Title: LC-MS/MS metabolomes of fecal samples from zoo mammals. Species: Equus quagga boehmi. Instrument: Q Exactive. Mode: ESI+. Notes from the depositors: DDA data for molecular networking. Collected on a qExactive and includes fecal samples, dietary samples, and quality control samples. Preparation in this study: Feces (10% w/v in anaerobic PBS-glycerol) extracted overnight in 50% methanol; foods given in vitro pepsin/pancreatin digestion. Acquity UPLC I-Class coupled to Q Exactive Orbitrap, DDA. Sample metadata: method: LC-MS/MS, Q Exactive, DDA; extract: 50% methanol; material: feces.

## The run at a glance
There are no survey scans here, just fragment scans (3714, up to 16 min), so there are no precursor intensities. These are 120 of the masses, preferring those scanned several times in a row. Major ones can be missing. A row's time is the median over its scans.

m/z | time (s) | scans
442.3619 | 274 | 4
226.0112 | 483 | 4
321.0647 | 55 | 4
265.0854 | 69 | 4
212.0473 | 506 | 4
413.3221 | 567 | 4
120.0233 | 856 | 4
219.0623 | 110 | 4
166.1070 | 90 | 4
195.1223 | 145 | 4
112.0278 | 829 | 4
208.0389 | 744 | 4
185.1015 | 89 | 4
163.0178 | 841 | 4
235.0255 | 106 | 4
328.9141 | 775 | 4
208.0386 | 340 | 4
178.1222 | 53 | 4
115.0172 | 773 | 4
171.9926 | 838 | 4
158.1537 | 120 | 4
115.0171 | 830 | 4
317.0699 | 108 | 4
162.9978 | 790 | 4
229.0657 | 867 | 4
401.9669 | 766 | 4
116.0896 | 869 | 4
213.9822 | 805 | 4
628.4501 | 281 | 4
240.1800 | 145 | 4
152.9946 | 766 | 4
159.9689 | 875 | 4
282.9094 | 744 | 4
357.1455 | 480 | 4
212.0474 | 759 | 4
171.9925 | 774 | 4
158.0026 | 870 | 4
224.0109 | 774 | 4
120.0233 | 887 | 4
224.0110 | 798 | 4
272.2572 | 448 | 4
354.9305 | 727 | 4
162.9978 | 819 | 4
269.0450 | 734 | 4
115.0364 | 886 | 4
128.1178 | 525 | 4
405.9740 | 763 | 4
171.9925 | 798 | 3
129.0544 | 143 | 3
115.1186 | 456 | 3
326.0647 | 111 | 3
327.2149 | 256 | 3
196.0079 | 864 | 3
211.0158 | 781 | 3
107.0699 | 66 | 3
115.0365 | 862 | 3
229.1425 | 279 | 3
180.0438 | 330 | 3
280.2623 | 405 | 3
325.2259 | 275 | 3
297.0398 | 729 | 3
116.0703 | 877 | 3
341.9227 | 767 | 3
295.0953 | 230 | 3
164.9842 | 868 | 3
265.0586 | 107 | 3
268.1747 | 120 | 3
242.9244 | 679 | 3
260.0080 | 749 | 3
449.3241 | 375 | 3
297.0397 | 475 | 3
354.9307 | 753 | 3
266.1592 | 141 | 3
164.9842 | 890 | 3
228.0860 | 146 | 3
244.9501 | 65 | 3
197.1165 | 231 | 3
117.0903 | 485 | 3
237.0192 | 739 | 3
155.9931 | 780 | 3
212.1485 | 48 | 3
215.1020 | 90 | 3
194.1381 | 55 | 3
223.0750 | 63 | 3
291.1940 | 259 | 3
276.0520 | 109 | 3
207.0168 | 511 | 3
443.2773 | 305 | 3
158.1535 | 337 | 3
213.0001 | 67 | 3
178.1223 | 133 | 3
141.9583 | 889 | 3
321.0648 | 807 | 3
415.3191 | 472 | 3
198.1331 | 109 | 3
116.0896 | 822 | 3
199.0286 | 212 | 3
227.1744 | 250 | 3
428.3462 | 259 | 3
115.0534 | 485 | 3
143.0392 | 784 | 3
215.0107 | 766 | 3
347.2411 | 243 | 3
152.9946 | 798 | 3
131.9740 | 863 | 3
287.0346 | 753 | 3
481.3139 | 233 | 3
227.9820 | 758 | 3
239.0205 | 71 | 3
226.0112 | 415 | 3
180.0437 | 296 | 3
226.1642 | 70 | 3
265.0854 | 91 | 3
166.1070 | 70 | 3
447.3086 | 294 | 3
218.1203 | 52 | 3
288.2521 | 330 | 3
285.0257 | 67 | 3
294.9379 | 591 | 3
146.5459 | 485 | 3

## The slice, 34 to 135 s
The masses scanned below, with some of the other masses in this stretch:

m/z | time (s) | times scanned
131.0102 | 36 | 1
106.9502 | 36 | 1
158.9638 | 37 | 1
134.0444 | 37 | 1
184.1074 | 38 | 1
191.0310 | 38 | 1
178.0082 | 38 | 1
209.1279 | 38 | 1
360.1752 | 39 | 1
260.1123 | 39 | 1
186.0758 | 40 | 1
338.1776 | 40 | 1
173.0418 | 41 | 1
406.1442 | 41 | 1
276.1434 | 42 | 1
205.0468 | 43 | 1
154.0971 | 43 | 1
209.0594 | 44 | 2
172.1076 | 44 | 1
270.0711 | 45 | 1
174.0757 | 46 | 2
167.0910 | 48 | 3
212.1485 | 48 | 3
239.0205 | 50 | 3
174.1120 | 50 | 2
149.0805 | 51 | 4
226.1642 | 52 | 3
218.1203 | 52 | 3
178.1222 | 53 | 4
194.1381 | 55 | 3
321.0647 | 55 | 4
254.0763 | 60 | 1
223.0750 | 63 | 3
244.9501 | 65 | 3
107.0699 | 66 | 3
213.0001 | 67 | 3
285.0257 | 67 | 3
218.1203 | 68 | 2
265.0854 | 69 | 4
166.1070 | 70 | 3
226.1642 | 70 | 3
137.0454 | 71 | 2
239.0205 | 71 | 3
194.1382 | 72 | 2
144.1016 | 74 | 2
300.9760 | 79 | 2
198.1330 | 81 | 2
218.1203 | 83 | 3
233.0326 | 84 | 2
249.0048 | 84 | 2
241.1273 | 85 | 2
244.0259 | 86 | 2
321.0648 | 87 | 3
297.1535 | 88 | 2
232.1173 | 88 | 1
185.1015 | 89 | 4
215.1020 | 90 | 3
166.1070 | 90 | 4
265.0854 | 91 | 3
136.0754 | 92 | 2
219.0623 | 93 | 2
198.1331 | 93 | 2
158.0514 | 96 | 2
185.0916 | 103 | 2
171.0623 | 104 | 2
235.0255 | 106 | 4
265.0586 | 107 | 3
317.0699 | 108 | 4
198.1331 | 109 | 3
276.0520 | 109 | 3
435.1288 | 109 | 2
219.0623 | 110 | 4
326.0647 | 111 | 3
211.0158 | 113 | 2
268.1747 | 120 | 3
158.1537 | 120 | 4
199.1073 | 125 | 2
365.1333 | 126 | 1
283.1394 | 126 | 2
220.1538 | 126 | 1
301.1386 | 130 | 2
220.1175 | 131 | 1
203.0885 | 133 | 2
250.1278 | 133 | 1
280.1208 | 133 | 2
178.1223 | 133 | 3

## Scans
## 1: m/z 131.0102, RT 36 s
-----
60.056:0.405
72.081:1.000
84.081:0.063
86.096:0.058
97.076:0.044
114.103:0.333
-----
No confident match or formula.

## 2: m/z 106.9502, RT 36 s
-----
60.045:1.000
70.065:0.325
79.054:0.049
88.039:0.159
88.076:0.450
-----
No confident match or formula.

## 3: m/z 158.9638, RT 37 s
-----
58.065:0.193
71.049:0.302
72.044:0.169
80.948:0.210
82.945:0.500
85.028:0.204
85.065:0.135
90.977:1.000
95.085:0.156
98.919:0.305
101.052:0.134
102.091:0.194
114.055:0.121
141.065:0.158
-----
Unassigned.

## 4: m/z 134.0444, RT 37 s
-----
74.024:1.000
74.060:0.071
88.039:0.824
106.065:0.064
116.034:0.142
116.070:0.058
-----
Best structure, with high confidence: Aspartic acid, NC(CC(=O)O)C(=O)O (C4H7NO4, [M+H]+). (p = 0.96).
Possible structures for C4H7NO4 [M+H]+ (probability): Aspartic acid, NC(CC(=O)O)C(=O)O: 0.96; other: 0.04

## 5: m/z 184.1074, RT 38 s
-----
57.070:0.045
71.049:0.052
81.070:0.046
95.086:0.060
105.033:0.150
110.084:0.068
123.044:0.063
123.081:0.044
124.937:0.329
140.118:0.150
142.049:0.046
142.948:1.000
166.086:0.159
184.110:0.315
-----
Neutral losses: CO2 to 140.118. Composition C8H14N3O2+; not identified further. A better scan would help confirm this. Much of the strong signal is not assigned to this ion.

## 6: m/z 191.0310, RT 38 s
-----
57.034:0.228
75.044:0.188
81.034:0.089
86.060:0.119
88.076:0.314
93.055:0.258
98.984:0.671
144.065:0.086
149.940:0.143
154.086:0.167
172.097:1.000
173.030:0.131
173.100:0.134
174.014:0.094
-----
Neutral losses: H3PO4 to 93.055. Small ions: 93.055 C3H9O3+, 86.060 C4H8NO+, 81.034 C5H5O+, 57.034 C3H5O+.

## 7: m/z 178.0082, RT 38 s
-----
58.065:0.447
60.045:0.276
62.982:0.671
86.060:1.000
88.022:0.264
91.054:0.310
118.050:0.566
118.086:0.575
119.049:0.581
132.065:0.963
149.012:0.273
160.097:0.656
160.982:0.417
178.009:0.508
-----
Elutes with scan 4, and together they fit one molecule, C4H7NO4, as [M+H]+ there and [M+2Na-H]+ here. Without that clue: Likely inorganic or metal-containing ion. A better scan would help confirm this. (p = 0.78)

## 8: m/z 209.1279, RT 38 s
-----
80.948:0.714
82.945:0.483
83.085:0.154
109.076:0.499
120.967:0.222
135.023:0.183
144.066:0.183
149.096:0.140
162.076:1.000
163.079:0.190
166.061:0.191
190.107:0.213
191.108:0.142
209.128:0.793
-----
Ion formula probably C11H17N2O2+. Another ion of the same compound would help confirm this.

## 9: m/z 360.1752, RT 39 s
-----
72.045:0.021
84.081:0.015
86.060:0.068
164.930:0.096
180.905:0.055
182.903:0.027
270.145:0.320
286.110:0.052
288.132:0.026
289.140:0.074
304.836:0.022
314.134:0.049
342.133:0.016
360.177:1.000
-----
Neutral losses: C2H6O to 314.134. Ion formula probably C15H26N3O7+. Another ion of the same compound would help confirm this. (p = 0.54)

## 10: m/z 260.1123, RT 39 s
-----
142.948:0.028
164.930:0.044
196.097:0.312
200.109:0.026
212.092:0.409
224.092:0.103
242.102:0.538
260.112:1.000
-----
Neutral losses: H2O to 242.102, 2 H2O to 224.092, CH2O2 + H2O to 196.097. Ion C11H18NO6+, likely [M+H]+ of C11H17NO6; structure open. A better scan would help confirm this. (p = 0.73)

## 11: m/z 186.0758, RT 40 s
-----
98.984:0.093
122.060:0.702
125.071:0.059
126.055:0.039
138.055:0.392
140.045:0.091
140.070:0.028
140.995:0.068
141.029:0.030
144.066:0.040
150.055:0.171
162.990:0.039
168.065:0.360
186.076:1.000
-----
Neutral losses: H2O to 168.065, 2 H2O to 150.055, CH2O2 + H2O to 122.060. Ion C8H12NO4+, likely [M+H]+ of C8H11NO4; structure open. (p = 0.76)

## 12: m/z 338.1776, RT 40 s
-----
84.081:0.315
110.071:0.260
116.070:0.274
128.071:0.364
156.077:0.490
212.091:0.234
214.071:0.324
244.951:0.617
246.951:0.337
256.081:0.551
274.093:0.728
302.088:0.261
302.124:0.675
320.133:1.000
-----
Small ions: 128.071 C6H10NO2+, 116.070 C5H10NO2+, 110.071 C5H8N3+, 84.081 C5H10N+. Commonly read as 110.071 (histidine immonium), 84.081 (lysine or pipecolate immonium), though other structures fit.

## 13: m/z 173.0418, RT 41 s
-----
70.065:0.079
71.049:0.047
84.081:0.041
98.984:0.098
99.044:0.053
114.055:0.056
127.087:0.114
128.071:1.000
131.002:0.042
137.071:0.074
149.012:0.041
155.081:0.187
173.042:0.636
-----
Unknown.

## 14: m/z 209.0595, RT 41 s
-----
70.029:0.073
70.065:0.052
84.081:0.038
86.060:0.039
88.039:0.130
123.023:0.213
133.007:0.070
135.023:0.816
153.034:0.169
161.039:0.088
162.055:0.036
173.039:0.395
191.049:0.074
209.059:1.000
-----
Likely calcium adduct ion: CaC8H13N2O2+. A better scan would help confirm this. (p = 0.69)

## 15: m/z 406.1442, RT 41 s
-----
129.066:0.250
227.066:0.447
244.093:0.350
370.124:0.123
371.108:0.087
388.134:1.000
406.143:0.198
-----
Ion formula probably C15H24N3O10+. (p = 0.83)

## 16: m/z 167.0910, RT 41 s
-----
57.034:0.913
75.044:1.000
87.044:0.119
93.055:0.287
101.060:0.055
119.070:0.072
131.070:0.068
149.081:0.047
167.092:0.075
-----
Assigned ions: 93.055 C3H9O3+, 75.044 C3H7O2+, 57.034 C3H5O+. Likely Diglycerol, OCC(O)COCC(O)CO (C6H14O5, [M+H]+). (p = 0.72). Class: Glycerolipids.
Possible structures for C6H14O5 [M+H]+ (probability): Diglycerol, OCC(O)COCC(O)CO: 0.72; other: 0.28

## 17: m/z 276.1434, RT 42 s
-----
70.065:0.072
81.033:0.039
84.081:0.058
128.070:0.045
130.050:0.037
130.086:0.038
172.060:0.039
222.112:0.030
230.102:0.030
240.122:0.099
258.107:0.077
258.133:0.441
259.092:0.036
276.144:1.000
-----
Assigned product ions: 258.133 C12H20NO5+, 84.081 C5H10N+, 70.065 C4H8N+. Ion formula probably C12H22NO6+. (p = 0.80)

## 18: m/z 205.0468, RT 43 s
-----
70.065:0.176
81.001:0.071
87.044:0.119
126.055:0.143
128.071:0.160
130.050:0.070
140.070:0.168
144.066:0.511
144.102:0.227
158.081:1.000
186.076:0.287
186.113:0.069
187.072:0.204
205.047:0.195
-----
Small ions: 130.050 C5H8NO3+, 126.055 C6H8NO2+, 87.044 C4H7O2+, 70.065 C4H8N+. Commonly read as 70.065 (proline immonium), though other structures fit.

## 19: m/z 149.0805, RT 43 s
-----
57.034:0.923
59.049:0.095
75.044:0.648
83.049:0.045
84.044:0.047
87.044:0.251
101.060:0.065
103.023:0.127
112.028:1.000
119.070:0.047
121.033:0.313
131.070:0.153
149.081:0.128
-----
Neutral losses: H2O to 131.070. Composition C6H13O4+; not identified further. (p = 1.00)

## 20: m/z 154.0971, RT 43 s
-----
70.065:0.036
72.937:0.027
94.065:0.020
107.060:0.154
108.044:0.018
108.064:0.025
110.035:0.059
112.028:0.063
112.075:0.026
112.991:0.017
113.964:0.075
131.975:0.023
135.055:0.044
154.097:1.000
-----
[M+H]+ of C7H11N3O; best candidate, uncertain: N-Acetylhistamine, CC(=O)NCCc1c[nH]cn1. A better scan would help confirm this. (p = 0.67).
Possible structures for C7H11N3O [M+H]+ (probability): N-Acetylhistamine, CC(=O)NCCc1c[nH]cn1: 0.67; other: 0.33

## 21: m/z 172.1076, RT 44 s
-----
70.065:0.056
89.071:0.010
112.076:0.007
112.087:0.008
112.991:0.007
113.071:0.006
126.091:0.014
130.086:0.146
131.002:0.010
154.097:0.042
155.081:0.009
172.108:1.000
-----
Ion C7H14N3O2+, likely [M+H]+ of C7H13N3O2; structure open. (p = 0.96).
Possible structures for C7H13N3O2 [M+H]+ (probability): 2-(1-carbamimidoylpyrrolidin-2-yl)acetic acid, N=C(N)N1CCCC1CC(=O)O: 0.50; other: 0.50

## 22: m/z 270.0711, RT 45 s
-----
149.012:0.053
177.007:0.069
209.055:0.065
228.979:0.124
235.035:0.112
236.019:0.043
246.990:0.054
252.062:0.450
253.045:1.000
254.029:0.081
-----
Neutral losses: NH3 to 253.045, H2O to 252.062, H2O + NH3 to 235.035. Peaks explained: 253.045 C10H9N2O6+, 252.062 C10H10N3O5+, 235.035 C10H7N2O5+, 209.055 C9H9N2O4+. Ion C10H12N3O6+, likely [M+H]+ of C10H11N3O6; structure open. (p = 0.71)

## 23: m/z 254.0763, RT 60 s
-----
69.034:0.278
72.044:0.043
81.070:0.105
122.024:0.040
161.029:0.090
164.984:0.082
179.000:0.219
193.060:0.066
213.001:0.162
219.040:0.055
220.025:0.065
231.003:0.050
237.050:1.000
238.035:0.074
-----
Neutral losses: NH3 to 237.050. Ion C10H12N3O5+, likely [M+H]+ of C10H11N3O5; structure open. (p = 0.82)

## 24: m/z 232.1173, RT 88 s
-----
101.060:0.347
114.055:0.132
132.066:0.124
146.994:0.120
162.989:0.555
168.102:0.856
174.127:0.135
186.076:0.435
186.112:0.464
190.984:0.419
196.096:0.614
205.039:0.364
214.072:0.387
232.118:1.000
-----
Composition C10H18NO5+; not identified further. (p = 0.96)

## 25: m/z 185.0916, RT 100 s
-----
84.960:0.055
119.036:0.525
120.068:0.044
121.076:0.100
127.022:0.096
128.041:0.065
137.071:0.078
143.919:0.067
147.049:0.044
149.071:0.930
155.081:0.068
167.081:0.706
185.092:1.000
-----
Peaks explained: 167.081 C8H11N2O2+, 149.071 C8H9N2O+, 137.071 C7H9N2O+, 121.076 C7H9N2+. Ion C8H13N2O3+, likely [M+H]+ of C8H12N2O3; structure open. (p = 0.90)

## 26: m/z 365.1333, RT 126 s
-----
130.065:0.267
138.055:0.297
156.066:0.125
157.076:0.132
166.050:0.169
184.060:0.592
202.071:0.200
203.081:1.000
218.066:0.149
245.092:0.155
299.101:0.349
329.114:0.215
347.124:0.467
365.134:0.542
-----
Ion formula probably C17H21N2O7+. (p = 0.73)

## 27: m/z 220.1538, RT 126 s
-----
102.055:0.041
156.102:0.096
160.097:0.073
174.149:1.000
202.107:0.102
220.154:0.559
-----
Level 3: related to the [M+H]+ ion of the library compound, O=C(O)C1CCCN1CC(O)CO, with +C2H6 (+30.0470 Da). (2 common, 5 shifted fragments) Likely C10H21NO4, observed as [M+H]+. Treat the relationship as a lead only.

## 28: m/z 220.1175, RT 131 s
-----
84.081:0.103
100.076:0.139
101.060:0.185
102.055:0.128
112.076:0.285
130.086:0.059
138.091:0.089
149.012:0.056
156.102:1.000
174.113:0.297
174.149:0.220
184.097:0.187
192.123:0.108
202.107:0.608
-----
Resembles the [M+H]+ spectrum of a known compound (CC(O)C(NC(C)C(O)O)C(=O)O, m/z 194.1023); the precursor differs by +C2H2. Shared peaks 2, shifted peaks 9. Ion C9H18NO5+, neutral C9H17NO5. Treat the relationship as a lead only.

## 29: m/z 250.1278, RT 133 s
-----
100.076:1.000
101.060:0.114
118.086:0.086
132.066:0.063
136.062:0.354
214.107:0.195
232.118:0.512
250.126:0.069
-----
Fragments: 232.118 C10H18NO5+, 214.107 C10H16NO4+, 101.060 C5H9O2+, 100.076 C5H10NO+. Composition C10H20NO6+; not identified further. (p = 0.99)

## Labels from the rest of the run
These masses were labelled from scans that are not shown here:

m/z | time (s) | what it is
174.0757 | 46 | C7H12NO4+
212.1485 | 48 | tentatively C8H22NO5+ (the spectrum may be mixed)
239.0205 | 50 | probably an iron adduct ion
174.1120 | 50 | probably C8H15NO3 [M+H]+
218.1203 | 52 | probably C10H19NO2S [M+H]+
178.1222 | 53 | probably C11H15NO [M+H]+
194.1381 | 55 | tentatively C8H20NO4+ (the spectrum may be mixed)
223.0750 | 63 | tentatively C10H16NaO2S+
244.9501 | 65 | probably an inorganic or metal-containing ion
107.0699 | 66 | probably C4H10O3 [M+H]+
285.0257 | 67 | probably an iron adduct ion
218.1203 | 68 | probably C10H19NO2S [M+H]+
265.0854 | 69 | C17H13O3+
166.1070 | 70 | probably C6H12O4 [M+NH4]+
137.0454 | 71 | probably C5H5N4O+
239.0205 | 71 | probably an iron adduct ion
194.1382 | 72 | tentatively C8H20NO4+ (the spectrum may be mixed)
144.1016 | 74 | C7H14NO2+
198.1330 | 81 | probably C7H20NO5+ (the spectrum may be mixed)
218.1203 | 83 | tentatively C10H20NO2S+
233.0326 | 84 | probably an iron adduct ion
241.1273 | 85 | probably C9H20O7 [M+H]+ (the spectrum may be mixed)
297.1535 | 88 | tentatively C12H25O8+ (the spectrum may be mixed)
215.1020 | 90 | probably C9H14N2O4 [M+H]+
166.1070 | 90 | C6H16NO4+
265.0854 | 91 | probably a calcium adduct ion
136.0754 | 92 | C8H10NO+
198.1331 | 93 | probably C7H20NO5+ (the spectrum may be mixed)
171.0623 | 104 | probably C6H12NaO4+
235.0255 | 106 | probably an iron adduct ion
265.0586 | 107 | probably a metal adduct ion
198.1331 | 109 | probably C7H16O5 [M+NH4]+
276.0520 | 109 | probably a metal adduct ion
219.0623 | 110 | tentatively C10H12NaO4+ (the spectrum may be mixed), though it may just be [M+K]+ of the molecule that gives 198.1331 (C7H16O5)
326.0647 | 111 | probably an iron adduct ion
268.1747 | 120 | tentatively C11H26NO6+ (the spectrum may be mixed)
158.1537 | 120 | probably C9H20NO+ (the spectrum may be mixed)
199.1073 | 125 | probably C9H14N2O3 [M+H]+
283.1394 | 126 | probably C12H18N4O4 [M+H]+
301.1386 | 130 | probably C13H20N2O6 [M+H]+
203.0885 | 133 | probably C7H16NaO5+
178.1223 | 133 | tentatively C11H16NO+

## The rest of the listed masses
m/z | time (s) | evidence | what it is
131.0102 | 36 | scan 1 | unlabelled
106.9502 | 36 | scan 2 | unlabelled
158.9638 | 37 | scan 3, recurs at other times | unlabelled (perhaps background, or a peak's tail)
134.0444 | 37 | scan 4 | Aspartic acid, C4H7NO4 [M+H]+
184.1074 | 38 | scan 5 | probably C8H14N3O2+ (the spectrum may be mixed)
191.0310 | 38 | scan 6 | unlabelled
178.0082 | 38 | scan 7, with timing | probably [M+2Na-H]+ of the molecule that gives 134.0444 (Aspartic acid)
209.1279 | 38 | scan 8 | tentatively C11H17N2O2+
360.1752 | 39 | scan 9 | tentatively C15H26N3O7+
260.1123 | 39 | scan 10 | probably C11H17NO6 [M+H]+
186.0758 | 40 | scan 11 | probably C8H11NO4 [M+H]+
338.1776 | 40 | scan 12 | unlabelled
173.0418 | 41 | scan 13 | unlabelled
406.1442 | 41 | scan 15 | tentatively C15H24N3O10+
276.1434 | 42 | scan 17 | tentatively C12H22NO6+
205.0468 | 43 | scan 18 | unlabelled
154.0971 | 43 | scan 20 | tentatively N-Acetylhistamine, C7H11N3O [M+H]+
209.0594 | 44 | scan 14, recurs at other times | probably a calcium adduct ion (perhaps background, or a peak's tail)
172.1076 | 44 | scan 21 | probably C7H13N3O2 [M+H]+
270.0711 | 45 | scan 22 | probably C10H11N3O6 [M+H]+
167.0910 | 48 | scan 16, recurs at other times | likely Diglycerol, C6H14O5 [M+H]+ (perhaps background, or a peak's tail)
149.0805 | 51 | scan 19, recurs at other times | C6H13O4+ (perhaps background, or a peak's tail)
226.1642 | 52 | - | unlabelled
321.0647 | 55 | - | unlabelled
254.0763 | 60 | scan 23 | probably C10H11N3O5 [M+H]+
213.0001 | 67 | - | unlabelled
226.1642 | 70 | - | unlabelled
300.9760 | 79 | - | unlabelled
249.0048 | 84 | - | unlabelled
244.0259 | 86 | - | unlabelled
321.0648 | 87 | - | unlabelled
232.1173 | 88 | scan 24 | C10H18NO5+
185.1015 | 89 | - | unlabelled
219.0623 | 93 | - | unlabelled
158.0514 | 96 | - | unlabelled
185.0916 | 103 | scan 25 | probably C8H12N2O3 [M+H]+
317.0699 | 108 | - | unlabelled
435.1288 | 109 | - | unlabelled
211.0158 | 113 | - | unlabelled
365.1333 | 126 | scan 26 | tentatively C17H21N2O7+
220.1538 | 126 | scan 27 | probably C10H21NO4 [M+H]+
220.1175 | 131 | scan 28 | probably C9H17NO5 [M+H]+
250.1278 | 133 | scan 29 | C10H20NO6+
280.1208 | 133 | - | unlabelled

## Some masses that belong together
- At 37 s, 2 masses probably come from one molecule, Aspartic acid (C4H7NO4): 134.0444 [M+H]+ and 178.0082 [M+2Na-H]+.